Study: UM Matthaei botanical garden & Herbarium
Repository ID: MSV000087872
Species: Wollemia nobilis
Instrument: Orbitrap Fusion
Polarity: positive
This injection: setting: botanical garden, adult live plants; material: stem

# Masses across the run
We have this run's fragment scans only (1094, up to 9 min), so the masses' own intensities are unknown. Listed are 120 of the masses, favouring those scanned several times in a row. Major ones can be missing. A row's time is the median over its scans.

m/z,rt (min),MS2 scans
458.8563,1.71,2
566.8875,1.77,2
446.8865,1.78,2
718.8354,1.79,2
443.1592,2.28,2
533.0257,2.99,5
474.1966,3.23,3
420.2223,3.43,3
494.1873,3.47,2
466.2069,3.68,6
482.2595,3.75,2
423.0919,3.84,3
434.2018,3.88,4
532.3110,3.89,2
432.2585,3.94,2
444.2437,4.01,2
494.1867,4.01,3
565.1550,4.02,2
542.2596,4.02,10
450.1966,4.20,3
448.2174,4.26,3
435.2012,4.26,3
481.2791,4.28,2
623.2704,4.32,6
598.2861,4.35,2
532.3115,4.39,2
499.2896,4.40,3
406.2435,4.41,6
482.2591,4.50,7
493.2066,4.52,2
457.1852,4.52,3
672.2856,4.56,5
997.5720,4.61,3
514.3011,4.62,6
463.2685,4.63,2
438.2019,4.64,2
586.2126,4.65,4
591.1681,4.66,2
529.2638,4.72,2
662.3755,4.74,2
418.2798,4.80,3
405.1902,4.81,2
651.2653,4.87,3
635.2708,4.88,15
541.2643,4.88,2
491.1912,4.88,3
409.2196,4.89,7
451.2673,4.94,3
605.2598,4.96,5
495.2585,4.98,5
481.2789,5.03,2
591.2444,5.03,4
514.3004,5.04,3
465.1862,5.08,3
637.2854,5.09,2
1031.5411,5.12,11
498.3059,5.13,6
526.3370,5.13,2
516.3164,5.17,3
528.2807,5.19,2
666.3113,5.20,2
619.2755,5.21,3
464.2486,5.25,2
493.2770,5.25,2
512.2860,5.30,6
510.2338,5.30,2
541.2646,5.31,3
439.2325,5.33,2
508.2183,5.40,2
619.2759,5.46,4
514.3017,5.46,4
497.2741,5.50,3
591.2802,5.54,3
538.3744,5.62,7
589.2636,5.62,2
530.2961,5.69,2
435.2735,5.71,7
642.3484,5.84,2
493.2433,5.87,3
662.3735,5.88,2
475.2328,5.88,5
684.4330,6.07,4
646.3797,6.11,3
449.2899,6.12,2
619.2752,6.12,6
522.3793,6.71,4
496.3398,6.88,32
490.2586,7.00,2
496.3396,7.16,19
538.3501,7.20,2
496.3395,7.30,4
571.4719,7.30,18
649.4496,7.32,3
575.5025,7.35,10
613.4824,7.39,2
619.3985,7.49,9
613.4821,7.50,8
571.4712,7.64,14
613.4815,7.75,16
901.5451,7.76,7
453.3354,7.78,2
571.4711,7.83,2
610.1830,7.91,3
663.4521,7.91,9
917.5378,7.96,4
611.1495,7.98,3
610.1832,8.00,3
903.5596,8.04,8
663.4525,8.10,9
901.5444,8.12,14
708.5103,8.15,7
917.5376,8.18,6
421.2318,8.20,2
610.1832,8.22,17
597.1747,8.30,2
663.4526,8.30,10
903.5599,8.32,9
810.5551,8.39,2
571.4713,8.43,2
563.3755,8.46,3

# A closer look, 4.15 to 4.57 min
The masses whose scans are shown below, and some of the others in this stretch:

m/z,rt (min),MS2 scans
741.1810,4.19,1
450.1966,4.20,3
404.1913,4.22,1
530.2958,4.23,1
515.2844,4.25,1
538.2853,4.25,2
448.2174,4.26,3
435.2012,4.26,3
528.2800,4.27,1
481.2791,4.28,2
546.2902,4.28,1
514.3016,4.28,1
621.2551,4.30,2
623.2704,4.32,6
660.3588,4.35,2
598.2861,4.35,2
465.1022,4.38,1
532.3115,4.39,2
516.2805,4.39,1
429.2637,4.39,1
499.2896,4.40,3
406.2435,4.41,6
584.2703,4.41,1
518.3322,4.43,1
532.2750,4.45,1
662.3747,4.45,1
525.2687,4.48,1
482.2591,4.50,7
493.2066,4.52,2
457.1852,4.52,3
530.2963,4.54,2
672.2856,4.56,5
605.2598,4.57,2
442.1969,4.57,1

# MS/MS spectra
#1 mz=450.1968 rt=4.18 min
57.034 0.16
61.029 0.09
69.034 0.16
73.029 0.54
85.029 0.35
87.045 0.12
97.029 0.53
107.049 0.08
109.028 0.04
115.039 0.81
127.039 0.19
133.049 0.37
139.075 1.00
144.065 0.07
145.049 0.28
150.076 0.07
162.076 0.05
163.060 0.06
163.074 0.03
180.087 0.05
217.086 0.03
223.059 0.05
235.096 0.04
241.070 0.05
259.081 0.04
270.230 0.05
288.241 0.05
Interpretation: Level 3: related to the [M+NH4]+ ion of Gaultherin, COC(=O)c1ccccc1OC1OC(COC2OCC(O)C(O)C2O)C(O)C(O)C1O, with +H2 -O (-13.9793 Da). Formula C19H28O11, [M+NH4]+. Likely change: a carbonyl reduced to CH2. The formula is firmer than the structure.
Peak formulas, by exact mass:
  259.081: C11H15O7+
  241.070: C11H13O6+
  223.059: C11H11O5+
  163.060: C6H11O5+
  145.049: C6H9O4+
  139.075: C8H11O2+
  133.049: C5H9O4+
  127.039: C6H7O3+
  115.039: C5H7O3+
  109.028: C6H5O2+
  107.049: C7H7O+
  97.029: C5H5O2+
  87.045: C4H7O2+
  85.029: C4H5O2+
  73.029: C3H5O2+
  69.034: C4H5O+
  61.029: C2H5O2+
  57.034: C3H5O+

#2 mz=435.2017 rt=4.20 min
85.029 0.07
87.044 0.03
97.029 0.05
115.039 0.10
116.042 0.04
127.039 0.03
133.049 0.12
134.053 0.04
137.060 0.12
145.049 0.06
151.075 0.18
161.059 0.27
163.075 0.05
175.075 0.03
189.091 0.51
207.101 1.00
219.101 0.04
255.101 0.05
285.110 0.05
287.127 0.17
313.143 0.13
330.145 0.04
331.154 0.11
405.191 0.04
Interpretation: C23H31O8+; most likely C23H30O8 as [M+H]+. No structure assigned. Confidence 0.74.
Peak formulas, by exact mass:
  331.154: C19H23O5+
  313.143: C19H21O4+
  287.127: C17H19O4+
  255.101: C16H15O3+
  207.101: C12H15O3+
  189.091: C12H13O2+
  163.075: C10H11O2+
  161.059: C10H9O2+
  151.075: C9H11O2+
  145.049: C6H9O4+
  137.060: C8H9O2+
  133.049: C5H9O4+
  115.039: C5H7O3+
  97.029: C5H5O2+
  85.029: C4H5O2+
Ranked candidates for C23H30O8 [M+H]+:
  COc1cc(C2Oc3c(OC)cc(CCCO)cc3C2CO)ccc1OC(CO)CO: 26%
  COc1cc(C2Oc3c(OC)cc(CCCO)cc3C2CO)ccc1OC(O)CCO: 5%
  none of these: 69%

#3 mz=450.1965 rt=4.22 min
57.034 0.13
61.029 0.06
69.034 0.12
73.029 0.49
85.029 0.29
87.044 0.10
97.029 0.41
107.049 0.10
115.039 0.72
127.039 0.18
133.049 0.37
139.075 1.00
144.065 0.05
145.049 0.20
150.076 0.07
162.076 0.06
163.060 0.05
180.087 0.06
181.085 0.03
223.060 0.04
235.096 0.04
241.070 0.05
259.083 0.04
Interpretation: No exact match. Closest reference: Gaultherin, COC(=O)c1ccccc1OC1OC(COC2OCC(O)C(O)C2O)C(O)C(O)C1O ([M+NH4]+ 464.1763), shifted by -13.9793 (+H2 -O). Ion C19H32NO11+, neutral C19H28O11. Probably a carbonyl reduced to CH2; the site is not known. The scaffold is a hypothesis.
Peak formulas, by exact mass:
  241.070: C11H13O6+
  223.060: C11H11O5+
  163.060: C6H11O5+
  145.049: C6H9O4+
  139.075: C8H11O2+
  133.049: C5H9O4+
  127.039: C6H7O3+
  115.039: C5H7O3+
  107.049: C7H7O+
  97.029: C5H5O2+
  87.044: C4H7O2+
  85.029: C4H5O2+
  73.029: C3H5O2+
  69.034: C4H5O+
  61.029: C2H5O2+
  57.034: C3H5O+

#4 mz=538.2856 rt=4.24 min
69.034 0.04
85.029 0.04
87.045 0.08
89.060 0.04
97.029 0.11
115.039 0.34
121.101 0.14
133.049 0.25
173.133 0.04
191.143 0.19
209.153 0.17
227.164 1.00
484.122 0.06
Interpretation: C24H44NO12+; most likely C24H40O12 as [M+NH4]+. No structure assigned. Confidence 0.97.
Peak formulas, by exact mass:
  227.164: C13H23O3+
  209.153: C13H21O2+
  191.143: C13H19O+
  133.049: C5H9O4+
  121.101: C9H13+
  115.039: C5H7O3+
  97.029: C5H5O2+
  89.060: C4H9O2+
  87.045: C4H7O2+
  85.029: C4H5O2+

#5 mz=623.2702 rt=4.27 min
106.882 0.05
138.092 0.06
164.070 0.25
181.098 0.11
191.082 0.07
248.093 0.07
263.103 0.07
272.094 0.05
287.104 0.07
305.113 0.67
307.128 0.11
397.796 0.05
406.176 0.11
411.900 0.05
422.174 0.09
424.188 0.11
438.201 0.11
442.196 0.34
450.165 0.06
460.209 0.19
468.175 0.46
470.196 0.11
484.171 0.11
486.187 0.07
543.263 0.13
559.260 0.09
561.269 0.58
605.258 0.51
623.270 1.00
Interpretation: C32H39N4O9+; most likely C32H38N4O9 as [M+H]+. No structure assigned. Confidence 0.72.
Peak formulas, by exact mass:
  623.270: precursor
  605.258: C32H37N4O8+
  561.269: C31H37N4O6+
  486.187: C24H28N3O8+
  484.171: C24H26N3O8+
  470.196: C29H28NO5+
  468.175: C24H26N3O7+
  450.165: C24H24N3O6+
  442.196: C23H28N3O6+
  438.201: C24H28N3O5+
  406.176: C23H24N3O4+
  307.128: C15H19N2O5+
  305.113: C15H17N2O5+
  287.104: C18H13N3O+•
  263.103: C13H15N2O4+
  191.082: C10H11N2O2+
  181.098: C9H13N2O2+
  164.070: C9H10NO2+
  138.092: C8H12NO+

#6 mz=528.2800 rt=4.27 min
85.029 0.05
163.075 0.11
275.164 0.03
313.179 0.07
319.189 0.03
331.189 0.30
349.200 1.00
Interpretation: C26H42NO10+; most likely C26H38O10 as [M+NH4]+. No structure assigned. Confidence 0.97.
Peak formulas, by exact mass:
  349.200: C20H29O5+
  331.189: C20H27O4+
  163.075: C10H11O2+
  85.029: C4H5O2+

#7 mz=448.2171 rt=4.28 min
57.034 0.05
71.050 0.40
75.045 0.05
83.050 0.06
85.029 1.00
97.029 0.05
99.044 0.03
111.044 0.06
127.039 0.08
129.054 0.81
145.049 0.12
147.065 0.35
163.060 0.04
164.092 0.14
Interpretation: Tentatively CC1OC(OC2C(O)C(CO)OC(OCCc3ccccc3)C2O)C(O)C(O)C1O or a related isomer (C20H30O10, [M+NH4]+). Confidence 0.52.
Peak formulas, by exact mass:
  164.092: C6H14NO4+
  147.065: C6H11O4+
  145.049: C6H9O4+
  129.054: C6H9O3+
  127.039: C6H7O3+
  111.044: C6H7O2+
  97.029: C5H5O2+
  85.029: C4H5O2+
  83.050: C5H7O+
  75.045: C3H7O2+
  71.050: C4H7O+
  57.034: C3H5O+

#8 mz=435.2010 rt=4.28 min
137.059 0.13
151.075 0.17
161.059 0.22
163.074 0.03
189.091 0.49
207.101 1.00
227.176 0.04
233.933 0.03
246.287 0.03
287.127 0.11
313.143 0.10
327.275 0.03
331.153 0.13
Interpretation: C23H31O8+; most likely C23H30O8 as [M+H]+. No structure assigned. Confidence 0.75.
Peak formulas, by exact mass:
  331.153: C19H23O5+
  313.143: C19H21O4+
  287.127: C17H19O4+
  207.101: C12H15O3+
  189.091: C12H13O2+
  161.059: C10H9O2+
  151.075: C9H11O2+
  137.059: C8H9O2+
Ranked candidates for C23H30O8 [M+H]+:
  COc1cc(C2Oc3c(OC)cc(CCCO)cc3C2CO)ccc1OC(CO)CO: 26%
  COc1cc(C2Oc3c(OC)cc(CCCO)cc3C2CO)ccc1OC(O)CCO: 5%
  none of these: 69%

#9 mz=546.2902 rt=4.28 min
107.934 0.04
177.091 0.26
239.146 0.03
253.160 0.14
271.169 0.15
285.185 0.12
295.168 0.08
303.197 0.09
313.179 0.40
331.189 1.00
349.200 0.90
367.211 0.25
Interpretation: C26H44NO11+; most likely C26H40O11 as [M+NH4]+. No structure assigned. Confidence 0.87.
Peak formulas, by exact mass:
  367.211: C20H31O6+
  349.200: C20H29O5+
  295.168: C20H23O2+
  285.185: C19H25O2+
  271.169: C18H23O2+
  253.160: C18H21O+
  177.091: C11H13O2+

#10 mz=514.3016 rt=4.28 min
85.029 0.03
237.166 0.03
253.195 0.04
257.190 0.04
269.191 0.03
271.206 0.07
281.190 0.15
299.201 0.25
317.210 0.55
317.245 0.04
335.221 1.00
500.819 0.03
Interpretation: C26H44NO9+; most likely C26H40O9 as [M+NH4]+. No structure assigned. Confidence 0.96.
Peak formulas, by exact mass:
  335.221: C20H31O4+
  317.210: C20H29O3+
  281.190: C20H25O+
  271.206: C19H27O+
  257.190: C18H25O+
  253.195: C19H25+

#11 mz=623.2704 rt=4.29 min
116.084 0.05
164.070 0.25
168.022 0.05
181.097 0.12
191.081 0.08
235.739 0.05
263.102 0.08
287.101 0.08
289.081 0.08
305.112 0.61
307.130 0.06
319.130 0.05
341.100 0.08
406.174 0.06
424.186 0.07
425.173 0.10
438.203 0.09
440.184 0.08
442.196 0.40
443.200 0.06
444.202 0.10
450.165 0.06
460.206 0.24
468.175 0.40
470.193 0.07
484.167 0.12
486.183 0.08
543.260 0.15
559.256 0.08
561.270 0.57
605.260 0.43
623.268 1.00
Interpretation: C32H39N4O9+; most likely C32H38N4O9 as [M+H]+. No structure assigned. A better scan would help confirm this. Confidence 0.70.
Peak formulas, by exact mass:
  623.268: precursor
  605.260: C32H37N4O8+
  561.270: C31H37N4O6+
  559.256: C31H35N4O6+
  468.175: C24H26N3O7+
  460.206: C23H30N3O7+
  450.165: C24H24N3O6+
  442.196: C23H28N3O6+
  438.203: C24H28N3O5+
  424.186: C23H26N3O5+
  406.174: C23H24N3O4+
  307.130: C15H19N2O5+
  305.112: C15H17N2O5+
  289.081: C14H13N2O5+
  287.101: C15H15N2O4+
  263.102: C13H15N2O4+
  191.081: C10H11N2O2+
  181.097: C9H13N2O2+
  164.070: C9H10NO2+

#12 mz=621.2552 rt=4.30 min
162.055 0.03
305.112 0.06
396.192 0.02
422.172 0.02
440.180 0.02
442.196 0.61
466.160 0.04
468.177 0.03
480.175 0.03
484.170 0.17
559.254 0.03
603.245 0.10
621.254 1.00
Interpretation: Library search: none. Candidate ion formulas, none certain: C35H38N2NaO7+, score 0.46; C32H37N4O9+, score 0.30. Losses from the precursor: H2O to 603.245.

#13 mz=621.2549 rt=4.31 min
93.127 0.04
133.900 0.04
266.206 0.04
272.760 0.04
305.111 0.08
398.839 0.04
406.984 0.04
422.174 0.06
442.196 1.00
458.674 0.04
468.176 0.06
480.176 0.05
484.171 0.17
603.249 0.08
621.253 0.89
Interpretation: Best ion formula, uncertain: C29H42NaO13+. This ion alone may not settle the call. Confidence 0.62.
Peak formulas, by exact mass:
  621.253: precursor
  442.196: C23H31NaO7+•

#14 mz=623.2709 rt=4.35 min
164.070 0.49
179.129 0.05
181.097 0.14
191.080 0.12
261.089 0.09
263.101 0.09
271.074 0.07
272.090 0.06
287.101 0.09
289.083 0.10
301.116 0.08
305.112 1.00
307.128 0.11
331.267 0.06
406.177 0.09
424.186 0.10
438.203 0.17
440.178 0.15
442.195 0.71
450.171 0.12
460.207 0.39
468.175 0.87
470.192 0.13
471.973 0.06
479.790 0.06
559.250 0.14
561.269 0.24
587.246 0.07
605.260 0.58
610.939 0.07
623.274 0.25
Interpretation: C32H39N4O9+; most likely C32H38N4O9 as [M+H]+. No structure assigned. Confidence 0.74.
Peak formulas, by exact mass:
  623.274: precursor
  605.260: C32H37N4O8+
  561.269: C31H37N4O6+
  559.250: C28H37N3O9+•
  470.192: C24H28N3O7+
  468.175: C24H26N3O7+
  460.207: C23H30N3O7+
  450.171: C29H24NO4+
  442.195: C23H28N3O6+
  440.178: C20H28N2O9+•
  438.203: C24H28N3O5+
  424.186: C23H26N3O5+
  406.177: C23H24N3O4+
  307.128: C15H19N2O5+
  305.112: C15H17N2O5+
  301.116: C16H17N2O4+
  289.083: C14H13N2O5+
  271.074: C19H11O2+
  263.101: C13H15N2O4+
  191.080: C10H11N2O2+
  181.097: C9H13N2O2+
  179.129: C9H15N4+
  164.070: C9H10NO2+

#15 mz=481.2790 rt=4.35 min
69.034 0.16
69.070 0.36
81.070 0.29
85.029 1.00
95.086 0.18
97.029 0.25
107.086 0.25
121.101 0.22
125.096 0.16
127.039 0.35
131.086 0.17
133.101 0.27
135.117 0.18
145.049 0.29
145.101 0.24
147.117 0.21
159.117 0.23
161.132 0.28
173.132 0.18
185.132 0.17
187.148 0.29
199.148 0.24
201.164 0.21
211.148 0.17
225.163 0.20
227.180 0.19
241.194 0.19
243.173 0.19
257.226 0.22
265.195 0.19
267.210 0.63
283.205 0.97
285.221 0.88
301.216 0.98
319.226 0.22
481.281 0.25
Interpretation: Best ion formula, uncertain: C26H41O8+. A better scan would help confirm this. Confidence 0.85.
Peak formulas, by exact mass:
  481.281: precursor
  319.226: C20H31O3+
  301.216: C20H29O2+
  285.221: C20H29O+
  283.205: C20H27O+
  267.210: C20H27+
  257.226: C19H29+
  243.173: C17H23O+
  241.194: C18H25+
  227.180: C17H23+
  225.163: C17H21+
  211.148: C16H19+
  201.164: C15H21+
  199.148: C15H19+
  187.148: C14H19+
  185.132: C14H17+
  173.132: C13H17+
  161.132: C12H17+
  159.117: C12H15+
  147.117: C11H15+
  145.101: C11H13+
  145.049: C6H9O4+
  135.117: C10H15+
  133.101: C10H13+
  131.086: C10H11+
  127.039: C6H7O3+
  125.096: C8H13O+
  121.101: C9H13+
  107.086: C8H11+
  97.029: C5H5O2+
  95.086: C7H11+
  85.029: C4H5O2+
  81.070: C6H9+
  69.070: C5H9+
  69.034: C4H5O+

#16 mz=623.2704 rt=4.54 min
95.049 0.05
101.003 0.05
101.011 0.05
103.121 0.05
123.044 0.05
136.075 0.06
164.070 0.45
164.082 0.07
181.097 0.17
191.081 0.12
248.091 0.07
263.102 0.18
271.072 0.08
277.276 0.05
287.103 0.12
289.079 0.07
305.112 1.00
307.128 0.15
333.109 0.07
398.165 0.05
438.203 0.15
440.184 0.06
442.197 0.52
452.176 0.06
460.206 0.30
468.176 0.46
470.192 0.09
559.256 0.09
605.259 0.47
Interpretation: C32H39N4O9+; most likely C32H38N4O9 as [M+H]+. No structure assigned. Confidence 0.74.
Peak formulas, by exact mass:
  605.259: C32H37N4O8+
  559.256: C31H35N4O6+
  470.192: C24H28N3O7+
  468.176: C24H26N3O7+
  460.206: C23H30N3O7+
  442.197: C23H28N3O6+
  440.184: C28H26NO4+
  438.203: C24H28N3O5+
  333.109: C16H17N2O6+
  307.128: C15H19N2O5+
  305.112: C15H17N2O5+
  289.079: C9H13N4O7+
  287.103: C15H15N2O4+
  271.072: C14H11N2O4+
  263.102: C13H15N2O4+
  248.091: C13H14NO4+
  191.081: C10H11N2O2+
  181.097: C9H13N2O2+
  164.082: C8H10N3O+
  164.070: C9H10NO2+
  136.075: C8H10NO+
  123.044: C7H7O2+
  95.049: C6H7O+

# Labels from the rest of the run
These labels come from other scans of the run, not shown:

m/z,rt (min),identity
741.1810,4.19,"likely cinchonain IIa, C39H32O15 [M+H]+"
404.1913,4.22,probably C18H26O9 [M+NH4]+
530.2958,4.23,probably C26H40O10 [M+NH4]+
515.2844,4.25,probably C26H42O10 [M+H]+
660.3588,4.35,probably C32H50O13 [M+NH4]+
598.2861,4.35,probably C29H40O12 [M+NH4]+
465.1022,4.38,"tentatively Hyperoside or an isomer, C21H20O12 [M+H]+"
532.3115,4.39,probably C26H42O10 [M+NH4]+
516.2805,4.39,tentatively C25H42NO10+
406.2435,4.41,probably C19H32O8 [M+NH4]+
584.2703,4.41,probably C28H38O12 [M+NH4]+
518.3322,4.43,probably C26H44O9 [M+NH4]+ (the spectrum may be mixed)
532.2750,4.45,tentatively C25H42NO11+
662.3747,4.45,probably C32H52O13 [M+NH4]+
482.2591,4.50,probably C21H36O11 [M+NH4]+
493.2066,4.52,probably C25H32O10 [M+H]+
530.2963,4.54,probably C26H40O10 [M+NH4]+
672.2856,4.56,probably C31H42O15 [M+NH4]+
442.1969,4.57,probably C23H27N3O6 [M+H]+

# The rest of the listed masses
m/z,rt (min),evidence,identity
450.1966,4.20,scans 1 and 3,probably C19H28O11 [M+NH4]+
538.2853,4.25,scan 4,probably C24H40O12 [M+NH4]+
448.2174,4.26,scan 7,"tentatively CC1OC(OC2C(O)C(CO)OC(OCCc3ccccc3)C2O)C(O)C(O)C1O or an isomer, C20H30O10 [M+NH4]+"
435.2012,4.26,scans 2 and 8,probably C23H30O8 [M+H]+
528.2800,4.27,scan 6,probably C26H38O10 [M+NH4]+
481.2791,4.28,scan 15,tentatively C26H41O8+
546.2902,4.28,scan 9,probably C26H40O11 [M+NH4]+
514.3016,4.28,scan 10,probably C26H40O9 [M+NH4]+
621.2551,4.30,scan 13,tentatively C29H42NaO13+
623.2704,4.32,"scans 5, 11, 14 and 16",probably C32H38N4O9 [M+H]+
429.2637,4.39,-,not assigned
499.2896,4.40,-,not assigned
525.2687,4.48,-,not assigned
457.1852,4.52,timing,probably [M+H-2H2O]+ of the molecule that gives 493.2066 (C25H32O10)
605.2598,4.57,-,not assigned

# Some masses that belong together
- At 4.52 min, 2 masses probably come from one molecule, C25H32O10: 493.2066 [M+H]+ and 457.1852 [M+H-2H2O]+.